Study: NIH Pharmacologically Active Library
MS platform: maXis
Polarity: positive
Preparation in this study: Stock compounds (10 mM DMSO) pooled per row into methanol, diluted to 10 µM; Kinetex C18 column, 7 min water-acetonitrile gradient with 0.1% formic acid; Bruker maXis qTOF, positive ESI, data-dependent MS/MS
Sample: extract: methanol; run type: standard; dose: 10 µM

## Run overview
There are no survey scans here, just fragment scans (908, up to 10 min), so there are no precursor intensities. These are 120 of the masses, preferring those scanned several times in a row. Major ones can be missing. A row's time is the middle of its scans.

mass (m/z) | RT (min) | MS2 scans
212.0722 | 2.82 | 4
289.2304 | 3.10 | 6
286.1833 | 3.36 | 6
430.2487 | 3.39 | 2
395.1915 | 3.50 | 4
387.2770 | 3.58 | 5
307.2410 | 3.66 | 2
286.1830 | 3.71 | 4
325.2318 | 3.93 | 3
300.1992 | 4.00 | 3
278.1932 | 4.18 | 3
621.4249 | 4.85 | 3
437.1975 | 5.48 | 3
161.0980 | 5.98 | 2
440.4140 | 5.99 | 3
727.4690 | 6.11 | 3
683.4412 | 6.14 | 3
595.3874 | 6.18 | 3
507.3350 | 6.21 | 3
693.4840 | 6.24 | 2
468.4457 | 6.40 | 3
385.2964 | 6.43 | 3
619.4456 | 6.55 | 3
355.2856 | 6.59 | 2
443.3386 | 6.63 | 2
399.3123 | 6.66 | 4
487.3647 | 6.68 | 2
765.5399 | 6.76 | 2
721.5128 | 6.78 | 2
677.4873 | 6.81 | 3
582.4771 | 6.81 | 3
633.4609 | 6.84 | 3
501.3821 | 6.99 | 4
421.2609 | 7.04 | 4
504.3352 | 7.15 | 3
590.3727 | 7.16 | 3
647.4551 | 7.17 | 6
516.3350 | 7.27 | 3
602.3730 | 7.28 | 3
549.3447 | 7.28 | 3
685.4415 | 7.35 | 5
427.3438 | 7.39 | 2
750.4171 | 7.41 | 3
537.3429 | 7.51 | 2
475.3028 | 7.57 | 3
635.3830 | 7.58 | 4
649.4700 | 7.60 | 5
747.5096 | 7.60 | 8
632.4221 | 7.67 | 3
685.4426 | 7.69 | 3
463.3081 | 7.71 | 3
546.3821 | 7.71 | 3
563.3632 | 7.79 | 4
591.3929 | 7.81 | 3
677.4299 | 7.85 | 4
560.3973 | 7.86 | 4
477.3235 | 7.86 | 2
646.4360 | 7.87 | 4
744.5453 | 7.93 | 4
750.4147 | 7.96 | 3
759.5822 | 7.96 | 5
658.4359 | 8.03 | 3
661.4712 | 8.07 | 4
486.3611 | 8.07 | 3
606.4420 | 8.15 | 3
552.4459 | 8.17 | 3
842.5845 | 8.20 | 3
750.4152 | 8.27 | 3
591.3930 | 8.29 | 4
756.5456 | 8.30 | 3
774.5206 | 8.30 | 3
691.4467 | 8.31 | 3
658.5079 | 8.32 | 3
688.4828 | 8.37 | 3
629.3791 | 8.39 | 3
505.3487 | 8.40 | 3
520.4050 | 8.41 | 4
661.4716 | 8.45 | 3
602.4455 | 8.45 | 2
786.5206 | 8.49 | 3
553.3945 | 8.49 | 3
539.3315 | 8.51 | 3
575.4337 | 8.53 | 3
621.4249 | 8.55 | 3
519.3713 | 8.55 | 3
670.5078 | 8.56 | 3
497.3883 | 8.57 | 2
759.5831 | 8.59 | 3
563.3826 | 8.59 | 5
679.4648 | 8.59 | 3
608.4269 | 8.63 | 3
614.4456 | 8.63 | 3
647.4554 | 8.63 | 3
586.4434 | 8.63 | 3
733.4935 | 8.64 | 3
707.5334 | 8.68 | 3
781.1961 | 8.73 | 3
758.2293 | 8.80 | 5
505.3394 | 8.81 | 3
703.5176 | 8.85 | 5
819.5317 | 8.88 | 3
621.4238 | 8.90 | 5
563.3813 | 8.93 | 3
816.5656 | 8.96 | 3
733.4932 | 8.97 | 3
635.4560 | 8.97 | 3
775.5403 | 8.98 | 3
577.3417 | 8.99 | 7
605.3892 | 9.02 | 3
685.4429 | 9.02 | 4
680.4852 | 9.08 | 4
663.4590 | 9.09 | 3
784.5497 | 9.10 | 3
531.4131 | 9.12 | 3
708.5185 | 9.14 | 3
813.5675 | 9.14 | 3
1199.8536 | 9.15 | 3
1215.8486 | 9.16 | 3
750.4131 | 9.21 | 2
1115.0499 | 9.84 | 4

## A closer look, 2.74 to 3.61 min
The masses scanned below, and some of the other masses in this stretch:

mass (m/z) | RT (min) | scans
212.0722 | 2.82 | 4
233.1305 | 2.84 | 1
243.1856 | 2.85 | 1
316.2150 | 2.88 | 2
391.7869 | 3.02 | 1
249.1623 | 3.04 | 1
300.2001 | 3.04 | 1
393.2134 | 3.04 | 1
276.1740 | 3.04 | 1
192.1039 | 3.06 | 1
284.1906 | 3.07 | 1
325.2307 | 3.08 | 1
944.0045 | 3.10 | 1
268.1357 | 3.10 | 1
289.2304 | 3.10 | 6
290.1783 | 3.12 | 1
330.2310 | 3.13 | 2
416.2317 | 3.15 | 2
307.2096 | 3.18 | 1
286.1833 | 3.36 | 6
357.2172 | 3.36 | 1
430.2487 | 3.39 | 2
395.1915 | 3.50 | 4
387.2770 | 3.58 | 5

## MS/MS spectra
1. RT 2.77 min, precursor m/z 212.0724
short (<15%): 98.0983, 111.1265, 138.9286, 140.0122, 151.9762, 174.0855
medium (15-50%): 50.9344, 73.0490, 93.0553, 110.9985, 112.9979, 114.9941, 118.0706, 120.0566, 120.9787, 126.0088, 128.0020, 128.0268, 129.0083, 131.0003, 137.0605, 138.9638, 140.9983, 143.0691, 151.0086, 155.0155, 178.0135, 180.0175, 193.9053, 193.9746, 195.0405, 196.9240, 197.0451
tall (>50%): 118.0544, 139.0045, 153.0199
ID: Likely formula C8H10ClN5 ([M+H]+, ion C8H11ClN5+). (p = 0.79).
Possible structures for C8H10ClN5 [M+H]+ (probability):
0.49 Chlorophenylbiguanide, N=C(N)NC(=N)Nc1cccc(Cl)c1
0.07 2-(4-chlorophenyl)-1-(diaminomethylidene)guanidine, NC(N)=NC(N)=Nc1ccc(Cl)cc1
0.44 other
Peaks:
m/z 126.0088 C6H5ClN+ (loss of C2H6N4)
m/z 128.0020 C4H3ClN3+ (loss of C4H8N2)
m/z 128.0268 C6H7ClN+ (loss of C2H4N4)
m/z 139.0045 C6H4ClN2+ (loss of C2H7N3)
m/z 153.0199 C7H6ClN2+ (loss of CH5N3)
m/z 195.0405 C8H8ClN4+ (loss of NH3)

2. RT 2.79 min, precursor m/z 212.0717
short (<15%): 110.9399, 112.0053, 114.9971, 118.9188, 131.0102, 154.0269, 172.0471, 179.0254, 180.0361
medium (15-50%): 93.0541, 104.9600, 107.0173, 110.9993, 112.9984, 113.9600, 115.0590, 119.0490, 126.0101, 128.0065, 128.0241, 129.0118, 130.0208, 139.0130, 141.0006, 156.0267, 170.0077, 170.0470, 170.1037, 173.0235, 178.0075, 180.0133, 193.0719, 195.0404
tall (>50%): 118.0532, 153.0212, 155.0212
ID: Likely formula C8H10ClN5 ([M+H]+, ion C8H11ClN5+). Much of the strong signal is not assigned to this ion.

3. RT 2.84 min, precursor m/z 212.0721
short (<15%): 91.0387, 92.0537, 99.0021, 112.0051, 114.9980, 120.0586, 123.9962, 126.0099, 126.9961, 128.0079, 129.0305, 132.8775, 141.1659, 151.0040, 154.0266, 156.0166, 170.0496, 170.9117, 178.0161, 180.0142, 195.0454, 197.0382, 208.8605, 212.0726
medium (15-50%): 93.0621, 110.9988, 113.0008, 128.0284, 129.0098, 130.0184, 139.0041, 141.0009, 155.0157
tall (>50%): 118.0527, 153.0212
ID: Likely formula C8H10ClN5 ([M+H]+, ion C8H11ClN5+). (p = 0.90).
Possible structures for C8H10ClN5 [M+H]+ (probability):
0.49 Chlorophenylbiguanide, N=C(N)NC(=N)Nc1cccc(Cl)c1
0.14 2-(4-chlorophenyl)-1-(diaminomethylidene)guanidine, NC(N)=NC(N)=Nc1ccc(Cl)cc1
0.37 other
Peaks:
m/z 123.9962 C6H3ClN+ (loss of C2H8N4)
m/z 126.0099 C6H5ClN+ (loss of C2H6N4)
m/z 139.0041 C6H4ClN2+ (loss of C2H7N3)
m/z 151.0040 C7H4ClN2+ (loss of CH7N3)
m/z 153.0212 C7H6ClN2+ (loss of CH5N3)

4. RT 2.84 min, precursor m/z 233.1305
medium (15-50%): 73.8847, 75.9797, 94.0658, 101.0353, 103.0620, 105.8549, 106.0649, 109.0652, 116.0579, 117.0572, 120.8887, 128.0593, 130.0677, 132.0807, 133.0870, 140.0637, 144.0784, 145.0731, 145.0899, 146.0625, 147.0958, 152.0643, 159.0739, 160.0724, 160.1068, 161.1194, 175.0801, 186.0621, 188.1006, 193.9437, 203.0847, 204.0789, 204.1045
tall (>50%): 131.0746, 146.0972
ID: [M+H]+ of C13H16N2O2; best candidate, uncertain: Aminoglutethimide, CCC1(c2ccc(N)cc2)CCC(=O)NC1=O. Much of the strong signal is not assigned to this ion.

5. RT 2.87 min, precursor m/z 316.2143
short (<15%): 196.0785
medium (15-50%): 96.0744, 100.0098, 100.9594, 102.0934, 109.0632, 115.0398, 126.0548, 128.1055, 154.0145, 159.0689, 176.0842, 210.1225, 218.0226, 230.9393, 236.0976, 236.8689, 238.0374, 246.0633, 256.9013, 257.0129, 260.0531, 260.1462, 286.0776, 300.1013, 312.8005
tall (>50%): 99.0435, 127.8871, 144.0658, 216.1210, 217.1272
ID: Ion formula probably C16H30NO5+. A better scan would help confirm this. Much of the strong signal is not assigned to this ion.

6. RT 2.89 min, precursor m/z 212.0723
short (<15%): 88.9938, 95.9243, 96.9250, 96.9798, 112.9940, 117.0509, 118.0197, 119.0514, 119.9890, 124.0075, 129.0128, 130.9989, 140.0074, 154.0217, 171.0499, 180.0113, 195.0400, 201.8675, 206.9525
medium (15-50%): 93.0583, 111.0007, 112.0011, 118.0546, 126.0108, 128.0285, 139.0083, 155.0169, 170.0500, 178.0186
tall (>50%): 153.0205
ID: Likely formula C8H10ClN5 ([M+H]+, ion C8H11ClN5+).

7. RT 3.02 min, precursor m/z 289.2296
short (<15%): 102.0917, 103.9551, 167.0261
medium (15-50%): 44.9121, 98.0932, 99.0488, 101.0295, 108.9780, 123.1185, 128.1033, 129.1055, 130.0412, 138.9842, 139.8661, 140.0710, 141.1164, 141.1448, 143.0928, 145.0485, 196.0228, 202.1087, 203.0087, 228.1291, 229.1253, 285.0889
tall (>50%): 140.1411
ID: [M+H]+ of C18H28N2O; best candidate, uncertain: Bupivacaine, CCCCN1CCCCC1C(=O)Nc1c(C)cccc1C. Much of the strong signal is not assigned to this ion.

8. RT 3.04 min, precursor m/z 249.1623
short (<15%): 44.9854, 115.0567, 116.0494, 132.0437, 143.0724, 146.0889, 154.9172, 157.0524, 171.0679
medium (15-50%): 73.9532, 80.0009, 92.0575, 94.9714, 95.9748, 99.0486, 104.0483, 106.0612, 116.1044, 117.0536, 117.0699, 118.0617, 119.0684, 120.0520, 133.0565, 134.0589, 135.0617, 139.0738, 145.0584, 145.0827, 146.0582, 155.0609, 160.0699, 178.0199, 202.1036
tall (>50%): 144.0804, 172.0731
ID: [M+H]+ of C14H20N2O2; best candidate, uncertain: pindolol, CC(C)NCC(O)COc1cccc2[nH]ccc12. Much of the strong signal is not assigned to this ion.

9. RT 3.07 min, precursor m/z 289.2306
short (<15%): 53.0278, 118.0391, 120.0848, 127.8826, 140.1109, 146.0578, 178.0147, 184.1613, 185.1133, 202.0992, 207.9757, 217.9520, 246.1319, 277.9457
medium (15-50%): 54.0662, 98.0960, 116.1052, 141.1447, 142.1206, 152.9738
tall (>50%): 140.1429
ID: [M+H]+ of C18H28N2O; best candidate, uncertain: Bupivacaine, CCCCN1CCCCC1C(=O)Nc1c(C)cccc1C. (p = 0.56).
Possible structures for C18H28N2O [M+H]+ (probability):
0.56 Bupivacaine, CCCCN1CCCCC1C(=O)Nc1c(C)cccc1C
0.44 other
Peaks:
m/z 98.0960 C6H12N+ (loss of C12H17NO)
m/z 116.1052 C6H14NO+ (loss of C12H15N)
m/z 140.1429 C9H18N+ (loss of C9H11NO)
m/z 142.1206 C8H16NO+ (loss of C10H13N)
m/z 146.0578 C9H8NO+ (loss of C9H21N)

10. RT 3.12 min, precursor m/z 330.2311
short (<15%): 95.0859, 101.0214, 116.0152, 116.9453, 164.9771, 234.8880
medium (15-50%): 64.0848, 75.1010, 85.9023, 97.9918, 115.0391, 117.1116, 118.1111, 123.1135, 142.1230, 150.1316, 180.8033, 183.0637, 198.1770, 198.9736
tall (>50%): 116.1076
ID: Ion formula probably C17H32NO5+. A better scan would help confirm this.

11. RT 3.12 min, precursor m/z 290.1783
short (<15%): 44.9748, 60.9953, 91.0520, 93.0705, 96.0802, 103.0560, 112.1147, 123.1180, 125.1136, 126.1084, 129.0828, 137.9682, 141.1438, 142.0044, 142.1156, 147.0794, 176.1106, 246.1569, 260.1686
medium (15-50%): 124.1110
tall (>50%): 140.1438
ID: Ion formula probably C17H24NO3+. A better scan would help confirm this. (p = 0.84).
Peaks:
m/z 93.0705 C7H9+ (loss of C10H15NO3)
m/z 96.0802 C6H10N+ (loss of C11H14O3)
m/z 123.1180 C9H15+ (loss of C8H9NO3)
m/z 124.1110 C8H14N+ (loss of C9H10O3)
m/z 140.1438 C9H18N+ (loss of C8H6O3)
m/z 147.0794 C10H11O+ (loss of C7H13NO2)

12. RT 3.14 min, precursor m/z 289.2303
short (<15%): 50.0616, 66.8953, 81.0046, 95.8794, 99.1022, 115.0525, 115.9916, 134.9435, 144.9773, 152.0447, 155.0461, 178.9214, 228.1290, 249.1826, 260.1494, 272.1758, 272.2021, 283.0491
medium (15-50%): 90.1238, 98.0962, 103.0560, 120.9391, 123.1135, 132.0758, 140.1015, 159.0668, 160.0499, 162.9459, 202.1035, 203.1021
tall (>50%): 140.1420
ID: [M+H]+ of C18H28N2O; best candidate, uncertain: Bupivacaine, CCCCN1CCCCC1C(=O)Nc1c(C)cccc1C. Much of the strong signal is not assigned to this ion.

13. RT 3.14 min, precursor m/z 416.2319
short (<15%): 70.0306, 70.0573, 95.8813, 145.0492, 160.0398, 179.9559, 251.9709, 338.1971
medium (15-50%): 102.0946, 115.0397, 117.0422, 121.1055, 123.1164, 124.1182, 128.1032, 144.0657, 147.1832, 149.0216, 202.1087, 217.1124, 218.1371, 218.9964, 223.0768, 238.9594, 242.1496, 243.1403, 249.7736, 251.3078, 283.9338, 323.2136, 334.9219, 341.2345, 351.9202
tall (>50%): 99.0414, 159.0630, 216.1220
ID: Likely formula C20H33NO8 ([M+H]+, ion C20H34NO8+). A better scan would help confirm this. (p = 0.87).
Possible structures for C20H33NO8 [M+H]+ (probability):
0.14 COC(=O)CCC(=O)OCCN1C(C)(C)CC(OC(=O)CCC(=O)O)CC1(C)C (in silico)
0.86 other
Peaks:
m/z 115.0397 C5H7O3+
m/z 123.1164 C9H15+
m/z 144.0657 C6H10NO3+
m/z 145.0492 C6H9O4+
m/z 149.0216 C8H5O3+
m/z 159.0630 C7H11O4+
m/z 160.0398 C9H6NO2+
m/z 202.1087 C9H16NO4+
m/z 216.1220 C10H18NO4+
m/z 218.1371 C10H20NO4+ (loss of C10H14O4)
m/z 223.0768 C15H11O2+
m/z 341.2345 C19H33O5+ (loss of CHNO3)

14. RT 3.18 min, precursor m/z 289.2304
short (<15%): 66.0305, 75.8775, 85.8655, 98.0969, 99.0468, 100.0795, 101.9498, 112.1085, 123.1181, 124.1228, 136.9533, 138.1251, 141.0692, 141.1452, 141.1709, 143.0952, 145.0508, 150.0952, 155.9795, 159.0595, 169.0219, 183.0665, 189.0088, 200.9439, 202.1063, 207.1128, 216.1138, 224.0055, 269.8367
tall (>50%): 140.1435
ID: [M+H]+ of C18H28N2O; best candidate, uncertain: Bupivacaine, CCCCN1CCCCC1C(=O)Nc1c(C)cccc1C. (p = 0.61). Class: Carboxylic acids and derivatives.
Possible structures for C18H28N2O [M+H]+ (probability):
0.61 Bupivacaine, CCCCN1CCCCC1C(=O)Nc1c(C)cccc1C
0.04 N-(2,6-dimethylphenyl)-1-propylazepane-2-carboxamide, CCCN1CCCCCC1C(=O)Nc1c(C)cccc1C
0.35 other
Peaks:
m/z 98.0969 C6H12N+ (loss of C12H17NO)
m/z 140.1435 C9H18N+ (loss of C9H11NO)
m/z 141.0692 C11H9+

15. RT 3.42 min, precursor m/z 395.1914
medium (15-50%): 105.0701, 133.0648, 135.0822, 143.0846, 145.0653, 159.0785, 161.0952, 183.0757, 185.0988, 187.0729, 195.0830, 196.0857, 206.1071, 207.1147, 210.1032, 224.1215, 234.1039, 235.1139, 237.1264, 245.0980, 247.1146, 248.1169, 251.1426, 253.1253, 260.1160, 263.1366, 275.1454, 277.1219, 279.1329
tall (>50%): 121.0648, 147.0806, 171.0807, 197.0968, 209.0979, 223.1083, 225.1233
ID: [M+H]+ of C21H27FO6; best candidate, uncertain: Triamcinolone, CC12C=CC(=O)C=C1CCC1C3CC(O)C(O)(C(=O)CO)C3(C)CC(O)C12F. (p = 0.61).
Possible structures for C21H27FO6 [M+H]+ (probability):
0.61 Triamcinolone, CC12C=CC(=O)C=C1CCC1C3CC(O)C(O)(C(=O)CO)C3(C)CC(O)C12F
0.39 other
Peaks:
m/z 135.0822 C6H12FO2+
m/z 159.0785 C11H11O+
m/z 185.0988 C10H14FO2+
m/z 187.0729 C12H11O2+
m/z 195.0830 C11H12FO2+
m/z 207.1147 C16H15+
m/z 235.1139 C14H16FO2+ (loss of C7H12O4)
m/z 237.1264 C14H18FO2+ (loss of C7H10O4)
m/z 253.1253 C14H18FO3+ (loss of C7H10O3)

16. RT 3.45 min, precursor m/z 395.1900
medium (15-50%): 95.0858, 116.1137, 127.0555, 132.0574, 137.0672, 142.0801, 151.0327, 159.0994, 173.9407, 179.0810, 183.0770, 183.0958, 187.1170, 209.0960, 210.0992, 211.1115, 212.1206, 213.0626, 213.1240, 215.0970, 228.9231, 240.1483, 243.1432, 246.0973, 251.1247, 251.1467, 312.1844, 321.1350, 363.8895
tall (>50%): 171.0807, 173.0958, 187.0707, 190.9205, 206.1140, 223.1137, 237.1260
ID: [M+H]+ of C21H27FO6; best candidate, uncertain: Triamcinolone, CC12C=CC(=O)C=C1CCC1C3CC(O)C(O)(C(=O)CO)C3(C)CC(O)C12F. (p = 0.57).
Peaks:
m/z 95.0858 C7H11+
m/z 159.0994 C8H15O3+
m/z 223.1137 C13H16FO2+ (loss of C8H12O4)
m/z 237.1260 C14H18FO2+ (loss of C7H10O4)
m/z 251.1467 C11H23O6+ (loss of C10H5F)
m/z 321.1350 C17H21O6+ (loss of C4H7F)

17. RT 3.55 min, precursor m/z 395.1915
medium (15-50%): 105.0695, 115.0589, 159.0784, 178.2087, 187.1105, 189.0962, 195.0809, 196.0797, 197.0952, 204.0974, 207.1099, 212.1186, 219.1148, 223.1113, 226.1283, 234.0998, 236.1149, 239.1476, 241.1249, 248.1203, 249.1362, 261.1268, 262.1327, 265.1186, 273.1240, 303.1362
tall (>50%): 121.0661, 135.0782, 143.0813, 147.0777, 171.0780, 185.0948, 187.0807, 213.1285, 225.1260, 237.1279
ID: [M+H]+ of C21H27FO6; best candidate, uncertain: Triamcinolone, CC12C=CC(=O)C=C1CCC1C3CC(O)C(O)(C(=O)CO)C3(C)CC(O)C12F. (p = 0.61).
Possible structures for C21H27FO6 [M+H]+ (probability):
0.61 Triamcinolone, CC12C=CC(=O)C=C1CCC1C3CC(O)C(O)(C(=O)CO)C3(C)CC(O)C12F
0.39 other
Peaks:
m/z 135.0782 C9H11O+
m/z 159.0784 C11H11O+
m/z 171.0780 C12H11O+
m/z 219.1148 C14H16FO+ (loss of C7H12O5)
m/z 223.1113 C13H16FO2+ (loss of C8H12O4)
m/z 237.1279 C14H18FO2+ (loss of C7H10O4)
m/z 239.1476 C10H23O6+ (loss of C11H5F)
m/z 241.1249 C13H18FO3+ (loss of C8H10O3)
m/z 265.1186 C18H17O2+
m/z 273.1240 C20H17O+

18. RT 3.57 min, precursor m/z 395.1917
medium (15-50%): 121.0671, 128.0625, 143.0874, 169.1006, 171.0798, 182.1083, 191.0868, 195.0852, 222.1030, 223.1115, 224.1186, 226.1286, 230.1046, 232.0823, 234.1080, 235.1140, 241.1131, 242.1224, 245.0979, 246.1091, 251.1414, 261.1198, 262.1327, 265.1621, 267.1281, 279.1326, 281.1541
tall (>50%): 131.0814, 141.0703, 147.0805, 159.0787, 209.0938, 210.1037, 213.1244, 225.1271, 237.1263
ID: Ion formula probably C21H28FO6+. (p = 0.55).
Peaks:
m/z 121.0671 C5H10FO2+
m/z 143.0874 C8H12FO+
m/z 159.0787 C11H11O+
m/z 195.0852 C7H15O6+
m/z 209.0938 C15H13O+
m/z 213.1244 C15H17O+ (loss of C6H11FO5)
m/z 223.1115 C13H16FO2+ (loss of C8H12O4)
m/z 235.1140 C14H16FO2+ (loss of C7H12O4)
m/z 237.1263 C14H18FO2+ (loss of C7H10O4)

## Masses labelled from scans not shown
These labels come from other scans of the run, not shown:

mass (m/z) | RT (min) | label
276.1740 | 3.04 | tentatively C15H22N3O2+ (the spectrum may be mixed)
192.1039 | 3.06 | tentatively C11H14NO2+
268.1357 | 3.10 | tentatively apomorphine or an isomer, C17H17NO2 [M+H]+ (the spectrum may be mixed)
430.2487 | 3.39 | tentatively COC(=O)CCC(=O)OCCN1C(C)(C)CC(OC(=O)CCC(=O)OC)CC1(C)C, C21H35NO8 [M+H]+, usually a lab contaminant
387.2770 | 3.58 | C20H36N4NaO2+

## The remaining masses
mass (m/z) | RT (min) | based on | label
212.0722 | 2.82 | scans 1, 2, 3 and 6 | probably C8H10ClN5 [M+H]+
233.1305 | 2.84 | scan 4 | tentatively Aminoglutethimide, C13H16N2O2 [M+H]+ (the spectrum may be mixed)
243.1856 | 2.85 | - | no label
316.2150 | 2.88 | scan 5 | tentatively C16H30NO5+ (the spectrum may be mixed)
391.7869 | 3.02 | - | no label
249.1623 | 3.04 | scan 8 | tentatively pindolol, C14H20N2O2 [M+H]+ (the spectrum may be mixed)
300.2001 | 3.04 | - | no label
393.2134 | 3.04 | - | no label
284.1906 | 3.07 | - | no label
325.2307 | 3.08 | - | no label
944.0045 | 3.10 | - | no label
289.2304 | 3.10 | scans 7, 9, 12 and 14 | tentatively Bupivacaine, C18H28N2O [M+H]+ (the spectrum may be mixed)
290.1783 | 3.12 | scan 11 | tentatively C17H24NO3+
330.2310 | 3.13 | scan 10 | tentatively C17H32NO5+
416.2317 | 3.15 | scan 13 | probably C20H33NO8 [M+H]+
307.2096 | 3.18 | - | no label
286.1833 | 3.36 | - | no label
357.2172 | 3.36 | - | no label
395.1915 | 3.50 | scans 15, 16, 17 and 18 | tentatively Triamcinolone, C21H27FO6 [M+H]+